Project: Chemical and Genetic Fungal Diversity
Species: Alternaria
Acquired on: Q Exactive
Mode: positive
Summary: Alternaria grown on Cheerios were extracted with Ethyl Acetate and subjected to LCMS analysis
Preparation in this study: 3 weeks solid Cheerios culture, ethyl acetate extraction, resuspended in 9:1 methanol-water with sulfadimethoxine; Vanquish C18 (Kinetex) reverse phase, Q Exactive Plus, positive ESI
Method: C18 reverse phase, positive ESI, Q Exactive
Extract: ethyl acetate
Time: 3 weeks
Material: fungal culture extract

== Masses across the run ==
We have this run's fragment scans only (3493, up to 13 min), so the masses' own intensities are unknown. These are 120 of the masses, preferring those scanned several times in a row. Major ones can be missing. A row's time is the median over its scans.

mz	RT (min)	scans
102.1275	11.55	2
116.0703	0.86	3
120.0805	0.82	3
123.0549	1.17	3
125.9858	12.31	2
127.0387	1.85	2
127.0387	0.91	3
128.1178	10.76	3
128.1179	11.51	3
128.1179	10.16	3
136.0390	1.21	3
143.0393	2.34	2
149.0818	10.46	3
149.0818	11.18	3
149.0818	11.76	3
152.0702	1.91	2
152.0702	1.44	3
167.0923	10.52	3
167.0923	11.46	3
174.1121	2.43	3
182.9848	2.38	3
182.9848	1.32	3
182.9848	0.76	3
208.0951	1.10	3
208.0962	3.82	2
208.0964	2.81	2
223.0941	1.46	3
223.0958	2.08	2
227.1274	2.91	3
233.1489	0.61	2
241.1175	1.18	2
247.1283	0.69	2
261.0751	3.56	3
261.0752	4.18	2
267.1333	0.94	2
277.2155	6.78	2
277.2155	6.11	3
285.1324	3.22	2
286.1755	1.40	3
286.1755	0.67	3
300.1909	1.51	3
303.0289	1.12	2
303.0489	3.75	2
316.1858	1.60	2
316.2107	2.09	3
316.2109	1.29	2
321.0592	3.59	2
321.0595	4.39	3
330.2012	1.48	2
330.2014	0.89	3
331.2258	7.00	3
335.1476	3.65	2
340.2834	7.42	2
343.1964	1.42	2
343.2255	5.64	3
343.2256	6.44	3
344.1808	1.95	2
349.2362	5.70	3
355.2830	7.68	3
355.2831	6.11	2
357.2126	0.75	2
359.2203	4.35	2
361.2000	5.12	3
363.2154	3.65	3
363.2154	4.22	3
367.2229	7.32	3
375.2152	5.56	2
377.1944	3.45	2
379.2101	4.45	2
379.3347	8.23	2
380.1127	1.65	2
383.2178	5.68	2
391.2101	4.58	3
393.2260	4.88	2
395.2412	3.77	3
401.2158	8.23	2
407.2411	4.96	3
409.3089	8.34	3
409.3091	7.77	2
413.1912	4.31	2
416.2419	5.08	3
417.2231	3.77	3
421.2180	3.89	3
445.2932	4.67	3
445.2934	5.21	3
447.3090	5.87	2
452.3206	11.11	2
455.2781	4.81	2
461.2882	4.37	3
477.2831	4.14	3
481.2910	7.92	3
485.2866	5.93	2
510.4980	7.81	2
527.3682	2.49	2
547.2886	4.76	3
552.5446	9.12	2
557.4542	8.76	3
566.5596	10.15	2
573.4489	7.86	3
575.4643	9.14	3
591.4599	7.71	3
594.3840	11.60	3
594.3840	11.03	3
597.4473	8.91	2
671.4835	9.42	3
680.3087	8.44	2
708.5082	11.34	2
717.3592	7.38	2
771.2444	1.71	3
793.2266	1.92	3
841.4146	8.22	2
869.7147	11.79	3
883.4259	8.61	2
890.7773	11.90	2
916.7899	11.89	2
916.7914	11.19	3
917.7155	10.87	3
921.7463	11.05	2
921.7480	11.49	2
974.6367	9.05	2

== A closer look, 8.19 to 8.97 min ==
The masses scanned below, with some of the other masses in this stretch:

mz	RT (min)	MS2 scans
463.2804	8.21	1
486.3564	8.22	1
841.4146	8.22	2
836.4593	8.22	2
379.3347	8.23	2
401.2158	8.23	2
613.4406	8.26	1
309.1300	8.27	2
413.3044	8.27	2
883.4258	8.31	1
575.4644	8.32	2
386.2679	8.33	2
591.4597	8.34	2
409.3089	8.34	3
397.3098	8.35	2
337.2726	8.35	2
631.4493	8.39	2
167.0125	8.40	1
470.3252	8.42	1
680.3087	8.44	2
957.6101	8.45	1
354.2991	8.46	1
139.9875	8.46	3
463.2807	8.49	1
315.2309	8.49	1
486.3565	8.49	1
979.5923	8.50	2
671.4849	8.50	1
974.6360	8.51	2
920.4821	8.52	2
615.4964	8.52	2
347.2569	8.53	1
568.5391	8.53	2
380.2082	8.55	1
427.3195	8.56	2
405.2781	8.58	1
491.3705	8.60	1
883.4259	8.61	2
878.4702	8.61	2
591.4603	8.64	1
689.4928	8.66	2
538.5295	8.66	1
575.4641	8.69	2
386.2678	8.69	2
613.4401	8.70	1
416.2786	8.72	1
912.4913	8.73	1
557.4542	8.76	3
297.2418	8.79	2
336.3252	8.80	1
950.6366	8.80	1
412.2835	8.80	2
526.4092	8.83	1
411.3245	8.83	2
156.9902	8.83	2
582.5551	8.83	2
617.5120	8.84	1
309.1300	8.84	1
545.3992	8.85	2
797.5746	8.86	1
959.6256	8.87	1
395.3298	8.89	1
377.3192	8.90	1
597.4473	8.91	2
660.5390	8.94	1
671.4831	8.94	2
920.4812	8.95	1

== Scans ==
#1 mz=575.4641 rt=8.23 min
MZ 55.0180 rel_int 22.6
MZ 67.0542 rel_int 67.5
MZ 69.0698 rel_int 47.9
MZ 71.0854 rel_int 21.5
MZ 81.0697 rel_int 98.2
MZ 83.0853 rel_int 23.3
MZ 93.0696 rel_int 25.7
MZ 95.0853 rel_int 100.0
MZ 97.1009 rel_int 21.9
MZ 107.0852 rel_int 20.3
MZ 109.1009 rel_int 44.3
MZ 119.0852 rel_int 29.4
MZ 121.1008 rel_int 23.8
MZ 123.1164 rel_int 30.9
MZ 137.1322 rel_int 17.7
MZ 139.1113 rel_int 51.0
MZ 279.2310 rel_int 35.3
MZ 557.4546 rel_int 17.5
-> Tentative composition C36H63O5+.
Annotated peaks:
  55.0180 C3H3O+
  67.0542 C5H7+
  69.0698 C5H9+
  71.0854 C5H11+
  81.0697 C6H9+
  83.0853 C6H11+
  93.0696 C7H9+
  95.0853 C7H11+
  97.1009 C7H13+
  107.0852 C8H11+
  109.1009 C8H13+
  119.0852 C9H11+
  121.1008 C9H13+
  123.1164 C9H15+
  137.1322 C10H17+
  139.1113 C9H15O+
  279.2310 C18H31O2+
  557.4546 C36H61O4+ loss of H2O

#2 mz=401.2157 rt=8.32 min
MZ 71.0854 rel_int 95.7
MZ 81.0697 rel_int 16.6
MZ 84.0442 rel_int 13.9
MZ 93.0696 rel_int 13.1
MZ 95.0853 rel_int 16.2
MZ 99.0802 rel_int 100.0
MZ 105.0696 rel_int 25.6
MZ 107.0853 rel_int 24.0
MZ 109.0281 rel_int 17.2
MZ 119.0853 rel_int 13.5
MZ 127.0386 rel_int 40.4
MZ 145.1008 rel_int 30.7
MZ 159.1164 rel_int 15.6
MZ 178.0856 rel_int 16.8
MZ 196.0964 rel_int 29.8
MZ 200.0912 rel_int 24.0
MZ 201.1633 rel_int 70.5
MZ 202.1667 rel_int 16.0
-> Ion C20H33O8+, likely [M+H]+ of C20H32O8; structure open. (p = 0.71).
Annotated peaks:
  71.0854 C5H11+
  81.0697 C6H9+
  93.0696 C7H9+
  95.0853 C7H11+
  99.0802 C6H11O+
  105.0696 C8H9+
  107.0853 C8H11+
  109.0281 C6H5O2+
  119.0853 C9H11+
  127.0386 C6H7O3+
  145.1008 C11H13+
  159.1164 C12H15+
  201.1633 C15H21+

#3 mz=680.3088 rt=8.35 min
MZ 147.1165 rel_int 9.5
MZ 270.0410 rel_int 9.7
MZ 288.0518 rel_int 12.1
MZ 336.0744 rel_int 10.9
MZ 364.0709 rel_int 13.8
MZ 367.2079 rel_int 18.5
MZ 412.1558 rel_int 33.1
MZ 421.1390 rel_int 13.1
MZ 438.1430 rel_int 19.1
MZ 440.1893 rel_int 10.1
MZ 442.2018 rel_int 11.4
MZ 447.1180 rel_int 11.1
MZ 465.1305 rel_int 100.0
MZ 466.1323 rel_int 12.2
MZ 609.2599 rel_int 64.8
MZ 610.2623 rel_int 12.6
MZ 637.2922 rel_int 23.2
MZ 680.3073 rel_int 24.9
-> Fragments with one fitting formula: 147.1165 C11H15+. Formula: undetermined. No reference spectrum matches.

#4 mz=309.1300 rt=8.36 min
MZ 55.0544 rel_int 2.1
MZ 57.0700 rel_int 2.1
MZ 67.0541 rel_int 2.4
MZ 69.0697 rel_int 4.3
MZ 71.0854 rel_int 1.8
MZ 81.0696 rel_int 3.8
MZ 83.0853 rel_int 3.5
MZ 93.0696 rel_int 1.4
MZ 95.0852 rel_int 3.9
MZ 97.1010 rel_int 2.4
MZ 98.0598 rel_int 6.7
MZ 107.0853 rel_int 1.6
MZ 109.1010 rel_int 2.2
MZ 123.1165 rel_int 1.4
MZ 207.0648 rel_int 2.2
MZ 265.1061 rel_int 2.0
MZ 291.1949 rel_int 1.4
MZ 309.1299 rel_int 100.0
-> Tentative composition C14H22NaO6+. (p = 0.70).
Annotated peaks:
  55.0544 C4H7+
  57.0700 C4H9+
  67.0541 C5H7+
  69.0697 C5H9+
  71.0854 C5H11+
  81.0696 C6H9+
  83.0853 C6H11+
  93.0696 C7H9+
  95.0852 C7H11+
  97.1010 C7H13+
  107.0853 C8H11+
  109.1010 C8H13+
  123.1165 C9H15+
  207.0648 C11H11O4+
  309.1299 precursor

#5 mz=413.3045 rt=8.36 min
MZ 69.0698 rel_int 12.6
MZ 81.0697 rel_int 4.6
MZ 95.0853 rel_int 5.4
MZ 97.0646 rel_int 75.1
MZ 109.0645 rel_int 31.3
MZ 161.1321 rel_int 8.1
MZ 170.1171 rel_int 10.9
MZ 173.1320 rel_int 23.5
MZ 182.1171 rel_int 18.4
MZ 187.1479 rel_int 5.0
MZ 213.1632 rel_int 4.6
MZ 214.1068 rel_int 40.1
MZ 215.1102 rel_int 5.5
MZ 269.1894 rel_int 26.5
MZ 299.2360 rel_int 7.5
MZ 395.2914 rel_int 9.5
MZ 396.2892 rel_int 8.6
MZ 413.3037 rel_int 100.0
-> Tentative composition C27H41O3+. (p = 0.57).
Ranked candidates for C27H40O3 [M+H]+:
  spirost-4-en-3-one, CC1CCC2(OC1)OC1CC3C4CCC5=CC(=O)CCC5(C)C4CCC3(C)C1C2C 0.44
  not listed 0.56
Annotated peaks:
  69.0698 C5H9+
  81.0697 C6H9+
  95.0853 C7H11+
  97.0646 C6H9O+
  109.0645 C7H9O+
  161.1321 C12H17+
  173.1320 C13H17+
  187.1479 C14H19+
  213.1632 C16H21+
  269.1894 C19H25O+
  299.2360 C21H31O+
  413.3037 precursor

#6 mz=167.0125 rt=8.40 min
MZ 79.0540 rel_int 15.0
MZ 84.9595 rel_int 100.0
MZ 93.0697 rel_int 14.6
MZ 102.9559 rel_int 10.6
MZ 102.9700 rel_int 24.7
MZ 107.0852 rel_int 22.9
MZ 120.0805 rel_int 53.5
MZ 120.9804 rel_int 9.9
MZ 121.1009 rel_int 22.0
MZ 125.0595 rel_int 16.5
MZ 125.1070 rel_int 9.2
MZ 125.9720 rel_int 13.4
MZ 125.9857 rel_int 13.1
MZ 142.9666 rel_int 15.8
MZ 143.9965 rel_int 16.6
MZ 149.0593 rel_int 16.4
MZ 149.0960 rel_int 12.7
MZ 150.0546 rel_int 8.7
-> Formula: undetermined. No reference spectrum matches.

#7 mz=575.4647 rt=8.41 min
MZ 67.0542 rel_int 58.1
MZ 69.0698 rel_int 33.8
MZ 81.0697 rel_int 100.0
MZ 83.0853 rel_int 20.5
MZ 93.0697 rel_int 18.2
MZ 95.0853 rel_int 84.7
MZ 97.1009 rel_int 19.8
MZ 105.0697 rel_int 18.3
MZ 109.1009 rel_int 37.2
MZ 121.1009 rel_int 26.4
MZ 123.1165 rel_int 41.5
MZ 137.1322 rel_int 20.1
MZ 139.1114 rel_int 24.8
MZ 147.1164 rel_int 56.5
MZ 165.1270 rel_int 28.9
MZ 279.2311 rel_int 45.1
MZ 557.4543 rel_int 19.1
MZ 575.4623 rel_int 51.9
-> Tentative composition C36H63O5+.
Annotated peaks:
  67.0542 C5H7+
  69.0698 C5H9+
  81.0697 C6H9+
  83.0853 C6H11+
  93.0697 C7H9+
  95.0853 C7H11+
  97.1009 C7H13+
  105.0697 C8H9+
  109.1009 C8H13+
  121.1009 C9H13+
  123.1165 C9H15+
  137.1322 C10H17+
  139.1114 C9H15O+
  147.1164 C11H15+
  165.1270 C11H17O+
  279.2311 C18H31O2+
  557.4543 C36H61O4+ loss of H2O
  575.4623 precursor

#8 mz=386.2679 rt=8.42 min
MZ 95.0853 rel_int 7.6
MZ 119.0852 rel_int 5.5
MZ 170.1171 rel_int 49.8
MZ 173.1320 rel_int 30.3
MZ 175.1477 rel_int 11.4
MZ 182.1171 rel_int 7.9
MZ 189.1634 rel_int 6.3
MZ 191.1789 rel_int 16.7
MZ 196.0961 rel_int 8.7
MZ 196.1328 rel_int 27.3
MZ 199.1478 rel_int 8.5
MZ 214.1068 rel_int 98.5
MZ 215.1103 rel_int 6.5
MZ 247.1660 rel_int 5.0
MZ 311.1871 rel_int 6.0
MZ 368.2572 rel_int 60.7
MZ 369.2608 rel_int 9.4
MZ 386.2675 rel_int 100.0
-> Ion C24H36NO3+, likely [M+H]+ of C24H35NO3; structure open. (p = 0.92).
Annotated peaks:
  95.0853 C7H11+
  119.0852 C9H11+
  170.1171 C9H16NO2+
  173.1320 C13H17+
  175.1477 C13H19+
  182.1171 C10H16NO2+
  189.1634 C14H21+
  191.1789 C14H23+
  196.0961 C10H14NO3+
  196.1328 C11H18NO2+
  199.1478 C15H19+
  368.2572 C24H34NO2+ loss of H2O
  386.2675 precursor

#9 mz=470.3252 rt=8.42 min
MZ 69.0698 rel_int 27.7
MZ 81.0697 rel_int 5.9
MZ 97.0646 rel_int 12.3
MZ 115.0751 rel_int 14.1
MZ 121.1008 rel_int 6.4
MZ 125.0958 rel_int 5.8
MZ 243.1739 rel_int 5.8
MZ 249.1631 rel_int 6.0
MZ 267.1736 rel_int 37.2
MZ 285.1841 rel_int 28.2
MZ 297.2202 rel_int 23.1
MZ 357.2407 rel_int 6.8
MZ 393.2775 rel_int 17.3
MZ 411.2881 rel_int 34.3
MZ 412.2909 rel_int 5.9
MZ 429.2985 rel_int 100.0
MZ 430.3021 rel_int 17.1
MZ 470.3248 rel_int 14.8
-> Tentative composition C29H44NO4+. This ion alone may not settle the call. (p = 0.51).
Annotated peaks:
  69.0698 C5H9+
  81.0697 C6H9+
  97.0646 C6H9O+
  115.0751 C6H11O2+
  121.1008 C9H13+
  125.0958 C8H13O+
  243.1739 C17H23O+
  249.1631 C19H21+
  267.1736 C19H23O+
  285.1841 C19H25O2+
  297.2202 C21H29O+
  357.2407 C23H33O3+
  393.2775 C27H37O2+ loss of C2H7NO2
  411.2881 C27H39O3+ loss of C2H5NO
  429.2985 C27H41O4+ loss of C2H3N
  470.3248 precursor

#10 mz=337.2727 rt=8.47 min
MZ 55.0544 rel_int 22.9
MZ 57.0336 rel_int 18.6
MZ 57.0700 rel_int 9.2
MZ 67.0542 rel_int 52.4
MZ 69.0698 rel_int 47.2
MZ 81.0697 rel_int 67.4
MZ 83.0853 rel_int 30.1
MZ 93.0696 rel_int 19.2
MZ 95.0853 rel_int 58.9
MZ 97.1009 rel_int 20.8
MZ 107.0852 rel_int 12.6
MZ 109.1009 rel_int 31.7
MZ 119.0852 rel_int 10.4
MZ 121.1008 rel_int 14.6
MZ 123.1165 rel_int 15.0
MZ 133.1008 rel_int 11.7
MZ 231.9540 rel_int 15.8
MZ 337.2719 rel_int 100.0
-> A weak lead: MG 18:2, C21H38O4, [M+H-H2O]+. (p = 0.70).
Annotated peaks:
  55.0544 C4H7+
  57.0336 C3H5O+
  57.0700 C4H9+
  67.0542 C5H7+
  69.0698 C5H9+
  81.0697 C6H9+
  83.0853 C6H11+
  93.0696 C7H9+
  95.0853 C7H11+
  97.1009 C7H13+
  107.0852 C8H11+
  109.1009 C8H13+
  119.0852 C9H11+
  121.1008 C9H13+
  123.1165 C9H15+
  133.1008 C10H13+
  337.2719 precursor

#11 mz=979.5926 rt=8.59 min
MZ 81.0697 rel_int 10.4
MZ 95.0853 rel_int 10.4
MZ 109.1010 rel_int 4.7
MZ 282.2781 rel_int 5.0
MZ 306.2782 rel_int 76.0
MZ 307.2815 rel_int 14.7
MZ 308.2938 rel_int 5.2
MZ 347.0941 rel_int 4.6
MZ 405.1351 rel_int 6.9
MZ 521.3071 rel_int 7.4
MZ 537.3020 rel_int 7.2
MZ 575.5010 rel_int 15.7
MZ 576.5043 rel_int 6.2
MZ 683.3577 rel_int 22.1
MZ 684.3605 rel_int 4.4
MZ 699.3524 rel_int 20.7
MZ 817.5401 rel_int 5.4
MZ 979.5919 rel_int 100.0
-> Fragments with one fitting formula: 109.1010 C8H13+, 95.0853 C7H11+, 81.0697 C6H9+. Formula: undetermined. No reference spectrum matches.

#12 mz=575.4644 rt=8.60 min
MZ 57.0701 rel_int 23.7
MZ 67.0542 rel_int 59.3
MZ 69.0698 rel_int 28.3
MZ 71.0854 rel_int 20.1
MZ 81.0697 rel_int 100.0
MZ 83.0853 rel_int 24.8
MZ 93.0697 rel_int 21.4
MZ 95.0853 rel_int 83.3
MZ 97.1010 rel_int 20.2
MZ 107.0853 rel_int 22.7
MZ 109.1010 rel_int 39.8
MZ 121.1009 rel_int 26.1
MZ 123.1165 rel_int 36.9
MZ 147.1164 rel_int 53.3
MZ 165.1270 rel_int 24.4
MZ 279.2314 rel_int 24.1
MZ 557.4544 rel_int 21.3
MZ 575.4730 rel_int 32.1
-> Tentative composition C36H63O5+.
Annotated peaks:
  57.0701 C4H9+
  67.0542 C5H7+
  69.0698 C5H9+
  71.0854 C5H11+
  81.0697 C6H9+
  83.0853 C6H11+
  93.0697 C7H9+
  95.0853 C7H11+
  97.1010 C7H13+
  107.0853 C8H11+
  109.1010 C8H13+
  121.1009 C9H13+
  123.1165 C9H15+
  147.1164 C11H15+
  165.1270 C11H17O+
  279.2314 C18H31O2+
  557.4544 C36H61O4+ loss of H2O

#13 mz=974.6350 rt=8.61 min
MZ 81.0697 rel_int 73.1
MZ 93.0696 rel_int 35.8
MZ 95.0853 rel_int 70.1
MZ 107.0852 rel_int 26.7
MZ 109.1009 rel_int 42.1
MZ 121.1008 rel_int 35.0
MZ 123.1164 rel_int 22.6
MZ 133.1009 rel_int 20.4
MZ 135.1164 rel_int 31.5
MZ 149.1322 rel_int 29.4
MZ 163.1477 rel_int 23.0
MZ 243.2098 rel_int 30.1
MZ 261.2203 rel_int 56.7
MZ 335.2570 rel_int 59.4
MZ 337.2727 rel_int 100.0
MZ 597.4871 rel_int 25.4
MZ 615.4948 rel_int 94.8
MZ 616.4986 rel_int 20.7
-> Fragments with one fitting formula: 163.1477 C12H19+, 149.1322 C11H17+, 135.1164 C10H15+, 133.1009 C10H13+, 123.1164 C9H15+, 121.1008 C9H13+, 109.1009 C8H13+, 107.0852 C8H11+, 95.0853 C7H11+, 93.0696 C7H9+, 81.0697 C6H9+. Formula: undetermined. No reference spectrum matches.

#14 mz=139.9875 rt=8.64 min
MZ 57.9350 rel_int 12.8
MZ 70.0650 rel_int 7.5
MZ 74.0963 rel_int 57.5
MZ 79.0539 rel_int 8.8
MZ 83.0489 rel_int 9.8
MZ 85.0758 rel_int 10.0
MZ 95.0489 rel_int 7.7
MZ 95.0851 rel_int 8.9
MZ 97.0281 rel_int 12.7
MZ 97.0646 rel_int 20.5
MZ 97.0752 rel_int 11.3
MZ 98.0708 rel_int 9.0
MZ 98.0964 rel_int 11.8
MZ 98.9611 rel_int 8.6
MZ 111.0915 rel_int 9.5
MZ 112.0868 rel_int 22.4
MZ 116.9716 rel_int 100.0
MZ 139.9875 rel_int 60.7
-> Formula: undetermined. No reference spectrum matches.

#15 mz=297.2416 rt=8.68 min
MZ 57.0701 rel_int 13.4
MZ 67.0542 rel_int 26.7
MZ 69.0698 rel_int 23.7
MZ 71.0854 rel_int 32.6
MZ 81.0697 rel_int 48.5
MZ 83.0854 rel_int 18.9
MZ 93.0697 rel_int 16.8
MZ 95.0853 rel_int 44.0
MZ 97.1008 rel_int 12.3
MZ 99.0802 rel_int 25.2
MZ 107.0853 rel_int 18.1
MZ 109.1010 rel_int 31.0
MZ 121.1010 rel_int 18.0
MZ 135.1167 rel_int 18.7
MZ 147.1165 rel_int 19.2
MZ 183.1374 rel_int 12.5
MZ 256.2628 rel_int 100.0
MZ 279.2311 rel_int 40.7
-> The ion is C18H33O3+. (p = 1.00).
Annotated peaks:
  57.0701 C4H9+
  67.0542 C5H7+
  69.0698 C5H9+
  71.0854 C5H11+
  81.0697 C6H9+
  83.0854 C6H11+
  93.0697 C7H9+
  95.0853 C7H11+
  97.1008 C7H13+
  99.0802 C6H11O+
  107.0853 C8H11+
  109.1010 C8H13+
  121.1010 C9H13+
  135.1167 C10H15+
  147.1165 C11H15+
  183.1374 C11H19O2+
  279.2311 C18H31O2+ loss of H2O

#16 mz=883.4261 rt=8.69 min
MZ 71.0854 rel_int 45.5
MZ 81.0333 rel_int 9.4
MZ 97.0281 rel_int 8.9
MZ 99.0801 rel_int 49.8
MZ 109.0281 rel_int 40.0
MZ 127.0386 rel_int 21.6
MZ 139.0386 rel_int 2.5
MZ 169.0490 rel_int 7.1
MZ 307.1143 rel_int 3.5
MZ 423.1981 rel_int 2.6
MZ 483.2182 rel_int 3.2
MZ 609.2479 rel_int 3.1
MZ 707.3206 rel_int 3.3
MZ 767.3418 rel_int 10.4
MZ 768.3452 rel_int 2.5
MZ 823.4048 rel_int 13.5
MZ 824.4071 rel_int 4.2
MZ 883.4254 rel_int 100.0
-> Ion C42H68NaO18+, likely [M+Na]+ of C42H68O18; structure open. (p = 0.79).
Annotated peaks:
  71.0854 C5H11+
  81.0333 C5H5O+
  97.0281 C5H5O2+
  99.0801 C6H11O+
  109.0281 C6H5O2+
  127.0386 C6H7O3+
  139.0386 C7H7O3+
  169.0490 C8H9O4+
  307.1143 C14H20NaO6+
  423.1981 C20H32NaO8+
  483.2182 C22H36NaO10+
  767.3418 C36H56NaO16+
  823.4048 C40H64NaO16+ loss of C2H4O2
  883.4254 precursor

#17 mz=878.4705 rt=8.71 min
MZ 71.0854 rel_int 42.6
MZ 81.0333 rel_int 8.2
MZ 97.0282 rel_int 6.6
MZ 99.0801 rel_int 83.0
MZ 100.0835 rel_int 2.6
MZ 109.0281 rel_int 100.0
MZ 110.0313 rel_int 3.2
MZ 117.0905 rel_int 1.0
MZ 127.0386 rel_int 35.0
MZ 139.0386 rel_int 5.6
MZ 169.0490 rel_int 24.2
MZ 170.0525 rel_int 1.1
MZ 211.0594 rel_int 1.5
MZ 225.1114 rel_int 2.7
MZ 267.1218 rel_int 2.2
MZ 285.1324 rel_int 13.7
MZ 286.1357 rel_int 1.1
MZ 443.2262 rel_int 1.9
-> Comes out with scan 16, and together they fit one molecule, C42H68O18, as [M+Na]+ there and [M+NH4]+ here. So this ion is probably C42H72NO18+.
Annotated peaks:
  71.0854 C5H11+
  81.0333 C5H5O+
  97.0282 C5H5O2+
  99.0801 C6H11O+
  109.0281 C6H5O2+
  127.0386 C6H7O3+
  139.0386 C7H7O3+
  169.0490 C8H9O4+
  285.1324 C14H21O6+

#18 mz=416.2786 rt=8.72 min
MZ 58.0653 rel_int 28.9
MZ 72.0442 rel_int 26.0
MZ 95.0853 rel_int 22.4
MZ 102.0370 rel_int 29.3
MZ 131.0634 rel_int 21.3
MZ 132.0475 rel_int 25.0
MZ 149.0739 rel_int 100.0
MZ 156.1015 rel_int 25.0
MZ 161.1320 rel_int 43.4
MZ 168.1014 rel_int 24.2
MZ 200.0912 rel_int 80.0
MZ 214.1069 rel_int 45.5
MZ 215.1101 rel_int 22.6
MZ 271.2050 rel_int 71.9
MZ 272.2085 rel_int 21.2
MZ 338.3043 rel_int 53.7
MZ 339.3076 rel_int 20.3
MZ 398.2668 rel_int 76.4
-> Ion C25H38NO4+, likely [M+H]+ of C25H37NO4; structure open. (p = 0.95).
Ranked candidates for C25H37NO4 [M+H]+:
  CC1CC(C)C2C(C=CC(C3(C)OC3C)C2C(=O)C2=C(O)C(C(C)C)N(C)C2=O)C1 0.17
  not listed 0.83
Annotated peaks:
  58.0653 C3H8N+
  72.0442 C3H6NO+
  95.0853 C7H11+
  156.1015 C8H14NO2+
  161.1320 C12H17+
  168.1014 C9H14NO2+
  200.0912 C9H14NO4+
  214.1069 C10H16NO4+
  271.2050 C19H27O+
  398.2668 C25H36NO3+ loss of H2O

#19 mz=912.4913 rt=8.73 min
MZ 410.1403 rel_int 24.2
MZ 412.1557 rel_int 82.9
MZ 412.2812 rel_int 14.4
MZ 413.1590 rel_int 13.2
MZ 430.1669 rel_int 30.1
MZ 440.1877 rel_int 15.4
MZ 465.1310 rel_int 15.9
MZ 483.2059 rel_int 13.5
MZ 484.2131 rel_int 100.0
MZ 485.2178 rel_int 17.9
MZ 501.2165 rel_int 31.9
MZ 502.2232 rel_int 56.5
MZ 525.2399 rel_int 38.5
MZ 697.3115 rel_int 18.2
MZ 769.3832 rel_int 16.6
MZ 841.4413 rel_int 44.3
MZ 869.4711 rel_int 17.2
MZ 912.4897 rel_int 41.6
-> Formula: undetermined. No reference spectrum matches.

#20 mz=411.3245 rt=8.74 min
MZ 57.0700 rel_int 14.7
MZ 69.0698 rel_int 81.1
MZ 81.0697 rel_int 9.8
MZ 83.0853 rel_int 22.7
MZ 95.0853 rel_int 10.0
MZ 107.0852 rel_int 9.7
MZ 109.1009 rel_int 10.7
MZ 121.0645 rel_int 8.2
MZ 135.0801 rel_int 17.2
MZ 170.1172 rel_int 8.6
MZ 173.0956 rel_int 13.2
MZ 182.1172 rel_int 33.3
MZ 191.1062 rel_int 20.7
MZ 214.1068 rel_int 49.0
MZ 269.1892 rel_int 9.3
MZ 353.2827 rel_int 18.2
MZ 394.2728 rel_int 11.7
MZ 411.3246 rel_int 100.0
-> Ion C28H43O2+, likely [M+H]+ of C28H42O2; structure open. (p = 0.80).
Ranked candidates for C28H42O2 [M+H]+:
  cyathisterone, CC(C)C(C)C=CC(C)C1CCC2C3=CC(=O)C4CC(=O)CCC4(C)C3CCC21C 0.08
  CC(C)C(C)C=CC(C)C1CCC2C3=CC=C4CC(O)CCC4(C)C3C(=O)CC21C 0.04
  not listed 0.88
Annotated peaks:
  57.0700 C4H9+
  69.0698 C5H9+
  81.0697 C6H9+
  83.0853 C6H11+
  95.0853 C7H11+
  107.0852 C8H11+
  109.1009 C8H13+
  121.0645 C8H9O+
  135.0801 C9H11O+
  173.0956 C12H13O+
  191.1062 C12H15O2+
  269.1892 C19H25O+
  353.2827 C25H37O+ loss of C3H6O
  411.3246 precursor

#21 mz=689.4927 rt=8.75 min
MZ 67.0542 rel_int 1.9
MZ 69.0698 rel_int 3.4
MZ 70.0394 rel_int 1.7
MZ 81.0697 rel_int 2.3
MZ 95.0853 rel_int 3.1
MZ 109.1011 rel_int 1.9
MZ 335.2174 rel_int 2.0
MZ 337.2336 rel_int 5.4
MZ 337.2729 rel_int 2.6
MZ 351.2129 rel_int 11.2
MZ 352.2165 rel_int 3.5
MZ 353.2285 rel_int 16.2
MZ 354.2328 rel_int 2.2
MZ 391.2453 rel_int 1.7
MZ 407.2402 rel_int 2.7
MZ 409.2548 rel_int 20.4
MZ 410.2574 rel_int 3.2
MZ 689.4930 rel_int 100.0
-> Fragments with one fitting formula: 109.1011 C8H13+, 95.0853 C7H11+, 81.0697 C6H9+, 70.0394 C2H4N3+, 69.0698 C5H9+, 67.0542 C5H7+. Candidate ion formulas, none certain: C39H70NaO8+, score 0.10. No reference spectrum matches.

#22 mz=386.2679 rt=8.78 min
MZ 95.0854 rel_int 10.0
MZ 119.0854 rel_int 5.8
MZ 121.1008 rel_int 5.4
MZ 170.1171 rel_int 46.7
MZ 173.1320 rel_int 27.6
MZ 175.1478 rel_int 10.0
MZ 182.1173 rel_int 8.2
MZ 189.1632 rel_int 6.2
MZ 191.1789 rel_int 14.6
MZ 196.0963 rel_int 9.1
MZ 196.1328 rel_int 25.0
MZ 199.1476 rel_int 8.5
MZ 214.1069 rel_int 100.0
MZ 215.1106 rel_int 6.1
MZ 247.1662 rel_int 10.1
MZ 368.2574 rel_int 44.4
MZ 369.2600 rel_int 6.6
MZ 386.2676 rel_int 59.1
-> Ion C24H36NO3+, likely [M+H]+ of C24H35NO3; structure open. (p = 0.91).
Annotated peaks:
  95.0854 C7H11+
  119.0854 C9H11+
  121.1008 C9H13+
  170.1171 C9H16NO2+
  173.1320 C13H17+
  175.1478 C13H19+
  182.1173 C10H16NO2+
  189.1632 C14H21+
  191.1789 C14H23+
  196.0963 C10H14NO3+
  196.1328 C11H18NO2+
  199.1476 C15H19+
  368.2574 C24H34NO2+ loss of H2O
  386.2676 precursor

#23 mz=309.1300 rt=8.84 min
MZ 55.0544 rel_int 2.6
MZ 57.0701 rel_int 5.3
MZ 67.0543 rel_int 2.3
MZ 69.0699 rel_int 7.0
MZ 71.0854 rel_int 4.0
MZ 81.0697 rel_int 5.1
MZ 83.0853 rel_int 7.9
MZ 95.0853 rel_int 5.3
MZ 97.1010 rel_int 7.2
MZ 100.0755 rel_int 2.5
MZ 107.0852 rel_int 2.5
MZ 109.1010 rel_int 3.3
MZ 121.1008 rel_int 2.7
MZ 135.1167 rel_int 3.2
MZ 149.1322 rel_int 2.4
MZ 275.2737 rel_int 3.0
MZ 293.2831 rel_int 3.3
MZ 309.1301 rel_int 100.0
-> Tentative composition C14H22NaO6+. This scan alone may not settle the call. (p = 0.73).
Annotated peaks:
  55.0544 C4H7+
  57.0701 C4H9+
  67.0543 C5H7+
  69.0699 C5H9+
  71.0854 C5H11+
  81.0697 C6H9+
  83.0853 C6H11+
  95.0853 C7H11+
  97.1010 C7H13+
  107.0852 C8H11+
  109.1010 C8H13+
  121.1008 C9H13+
  135.1167 C10H15+
  149.1322 C11H17+
  309.1301 precursor

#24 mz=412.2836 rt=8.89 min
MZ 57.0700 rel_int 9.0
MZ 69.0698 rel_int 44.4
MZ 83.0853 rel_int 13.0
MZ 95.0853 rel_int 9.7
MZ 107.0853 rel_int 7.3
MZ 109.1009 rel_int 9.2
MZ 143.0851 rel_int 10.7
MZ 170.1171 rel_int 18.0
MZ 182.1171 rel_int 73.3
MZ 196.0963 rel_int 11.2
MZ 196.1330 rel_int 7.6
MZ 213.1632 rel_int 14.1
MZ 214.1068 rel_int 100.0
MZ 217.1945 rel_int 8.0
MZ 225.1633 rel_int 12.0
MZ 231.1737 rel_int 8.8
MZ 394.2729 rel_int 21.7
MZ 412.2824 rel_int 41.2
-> The ion is C26H38NO3+. (p = 0.99). Likely class: Prenol lipids.
Annotated peaks:
  57.0700 C4H9+
  69.0698 C5H9+
  83.0853 C6H11+
  95.0853 C7H11+
  107.0853 C8H11+
  109.1009 C8H13+
  143.0851 C11H11+
  170.1171 C9H16NO2+
  182.1171 C10H16NO2+
  196.0963 C10H14NO3+
  196.1330 C11H18NO2+
  213.1632 C16H21+
  217.1945 C16H25+
  225.1633 C17H21+
  231.1737 C16H23O+
  394.2729 C26H36NO2+ loss of H2O
  412.2824 precursor

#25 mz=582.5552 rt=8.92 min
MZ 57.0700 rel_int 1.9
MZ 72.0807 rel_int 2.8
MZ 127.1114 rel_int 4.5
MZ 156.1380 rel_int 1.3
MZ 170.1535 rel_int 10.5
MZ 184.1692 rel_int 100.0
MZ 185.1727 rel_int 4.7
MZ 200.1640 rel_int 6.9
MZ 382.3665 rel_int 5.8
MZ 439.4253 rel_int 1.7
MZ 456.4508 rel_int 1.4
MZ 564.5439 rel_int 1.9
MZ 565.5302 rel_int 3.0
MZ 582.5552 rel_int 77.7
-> Tentative composition C35H72N3O3+. This scan alone may not settle the call. (p = 0.72).
Annotated peaks:
  127.1114 C8H15O+
  170.1535 C10H20NO+
  184.1692 C11H22NO+
  200.1640 C11H22NO2+
  382.3665 C24H48NO2+
  582.5552 precursor

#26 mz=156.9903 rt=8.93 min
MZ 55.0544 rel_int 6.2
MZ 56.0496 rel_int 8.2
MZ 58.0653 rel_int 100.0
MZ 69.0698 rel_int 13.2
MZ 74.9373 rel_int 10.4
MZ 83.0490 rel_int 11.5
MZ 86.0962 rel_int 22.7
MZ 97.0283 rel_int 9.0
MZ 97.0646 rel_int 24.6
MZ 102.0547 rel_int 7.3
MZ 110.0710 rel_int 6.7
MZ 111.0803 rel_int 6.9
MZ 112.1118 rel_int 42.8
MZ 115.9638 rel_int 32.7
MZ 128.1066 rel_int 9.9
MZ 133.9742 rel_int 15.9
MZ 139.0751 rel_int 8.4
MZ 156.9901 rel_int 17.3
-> Formula: undetermined. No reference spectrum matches.

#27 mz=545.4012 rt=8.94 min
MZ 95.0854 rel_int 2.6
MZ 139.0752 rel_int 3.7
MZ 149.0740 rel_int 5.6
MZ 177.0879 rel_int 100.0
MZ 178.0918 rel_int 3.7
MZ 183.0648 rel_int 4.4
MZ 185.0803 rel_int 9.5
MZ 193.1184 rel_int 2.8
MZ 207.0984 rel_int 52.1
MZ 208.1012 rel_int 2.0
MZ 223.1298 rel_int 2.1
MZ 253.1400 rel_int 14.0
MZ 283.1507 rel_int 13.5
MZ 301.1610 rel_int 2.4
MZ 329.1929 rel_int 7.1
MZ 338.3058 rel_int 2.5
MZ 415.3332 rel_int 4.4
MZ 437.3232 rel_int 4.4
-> Tentative composition C28H58NaO8+. This ion alone may not settle the call. (p = 0.53).
Annotated peaks:
  183.0648 C9H11O4+
  185.0803 C9H13O4+
  329.1929 C15H30NaO6+

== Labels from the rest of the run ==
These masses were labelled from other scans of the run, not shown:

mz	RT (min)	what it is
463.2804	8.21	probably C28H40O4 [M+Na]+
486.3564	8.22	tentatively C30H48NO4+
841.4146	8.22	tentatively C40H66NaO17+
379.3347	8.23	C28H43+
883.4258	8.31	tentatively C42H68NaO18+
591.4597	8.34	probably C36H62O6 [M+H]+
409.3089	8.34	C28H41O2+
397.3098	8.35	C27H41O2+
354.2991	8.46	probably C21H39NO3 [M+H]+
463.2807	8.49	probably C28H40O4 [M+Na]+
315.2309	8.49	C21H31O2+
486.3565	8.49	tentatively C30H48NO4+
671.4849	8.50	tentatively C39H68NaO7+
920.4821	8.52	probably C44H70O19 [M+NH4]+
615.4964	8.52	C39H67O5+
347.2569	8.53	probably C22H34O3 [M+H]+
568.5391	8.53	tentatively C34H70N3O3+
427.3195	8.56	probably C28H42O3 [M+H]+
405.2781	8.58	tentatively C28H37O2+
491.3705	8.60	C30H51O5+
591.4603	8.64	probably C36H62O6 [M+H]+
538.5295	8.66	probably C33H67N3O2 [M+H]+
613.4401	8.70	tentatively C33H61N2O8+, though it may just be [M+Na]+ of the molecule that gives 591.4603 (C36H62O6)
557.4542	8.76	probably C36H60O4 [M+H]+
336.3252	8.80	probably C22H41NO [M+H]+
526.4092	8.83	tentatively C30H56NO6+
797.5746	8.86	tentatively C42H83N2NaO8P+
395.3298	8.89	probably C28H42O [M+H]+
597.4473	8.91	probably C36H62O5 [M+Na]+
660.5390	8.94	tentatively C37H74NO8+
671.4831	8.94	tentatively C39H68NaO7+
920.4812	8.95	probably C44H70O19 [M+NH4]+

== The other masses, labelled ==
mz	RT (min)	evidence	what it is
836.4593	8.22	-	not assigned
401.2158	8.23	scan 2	probably C20H32O8 [M+H]+
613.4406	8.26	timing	probably [M+Na]+ of the molecule that gives 591.4597 (C36H62O6)
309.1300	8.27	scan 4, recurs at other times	tentatively C14H22NaO6+ (perhaps background, or a peak's tail)
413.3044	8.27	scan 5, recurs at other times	tentatively C27H41O3+ (perhaps background, or a peak's tail)
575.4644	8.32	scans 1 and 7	tentatively C36H63O5+
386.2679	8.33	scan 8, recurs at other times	probably C24H35NO3 [M+H]+ (perhaps background, or a peak's tail)
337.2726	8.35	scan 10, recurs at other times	tentatively MG 18:2, C21H38O4 [M+H-H2O]+ (perhaps background, or a peak's tail)
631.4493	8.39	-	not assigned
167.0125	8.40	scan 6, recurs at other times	not assigned (perhaps background, or a peak's tail)
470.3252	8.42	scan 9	tentatively C29H44NO4+
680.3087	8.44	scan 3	not assigned
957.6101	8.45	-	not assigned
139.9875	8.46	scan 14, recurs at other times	not assigned (perhaps background, or a peak's tail)
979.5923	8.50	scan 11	not assigned
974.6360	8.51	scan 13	not assigned
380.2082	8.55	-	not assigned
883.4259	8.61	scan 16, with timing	probably [M+Na]+ of the molecule that gives 878.4702 (C42H68O18)
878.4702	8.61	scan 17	probably C42H68O18 [M+NH4]+
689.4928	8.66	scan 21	not assigned
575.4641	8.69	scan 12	tentatively C36H63O5+
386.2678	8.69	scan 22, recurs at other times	probably C24H35NO3 [M+H]+ (perhaps background, or a peak's tail)
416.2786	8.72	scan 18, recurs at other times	probably C25H37NO4 [M+H]+ (perhaps background, or a peak's tail)
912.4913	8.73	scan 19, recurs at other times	not assigned (perhaps background, or a peak's tail)
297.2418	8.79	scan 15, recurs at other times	C18H33O3+ (perhaps background, or a peak's tail)
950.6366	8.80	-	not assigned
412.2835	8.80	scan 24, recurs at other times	C26H38NO3+ (perhaps background, or a peak's tail)
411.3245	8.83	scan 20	probably C28H42O2 [M+H]+
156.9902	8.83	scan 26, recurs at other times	not assigned (perhaps background, or a peak's tail)
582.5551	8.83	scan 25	tentatively C35H72N3O3+
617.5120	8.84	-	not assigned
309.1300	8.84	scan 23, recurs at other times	tentatively C14H22NaO6+ (perhaps background, or a peak's tail)
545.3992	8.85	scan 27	tentatively C28H58NaO8+
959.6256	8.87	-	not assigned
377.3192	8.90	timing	probably [M+H-H2O]+ of the molecule that gives 395.3298 (C28H42O)

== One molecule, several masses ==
- At 8.34 min, 2 masses probably come from one molecule, C36H62O6: 591.4597 [M+H]+ and 613.4406 [M+Na]+.
- At 8.61 min, 2 masses probably come from one molecule, C42H68O18: 878.4702 [M+NH4]+ and 883.4259 [M+Na]+.
- At 8.89 min, 2 masses probably come from one molecule, C28H42O: 395.3298 [M+H]+ and 377.3192 [M+H-H2O]+.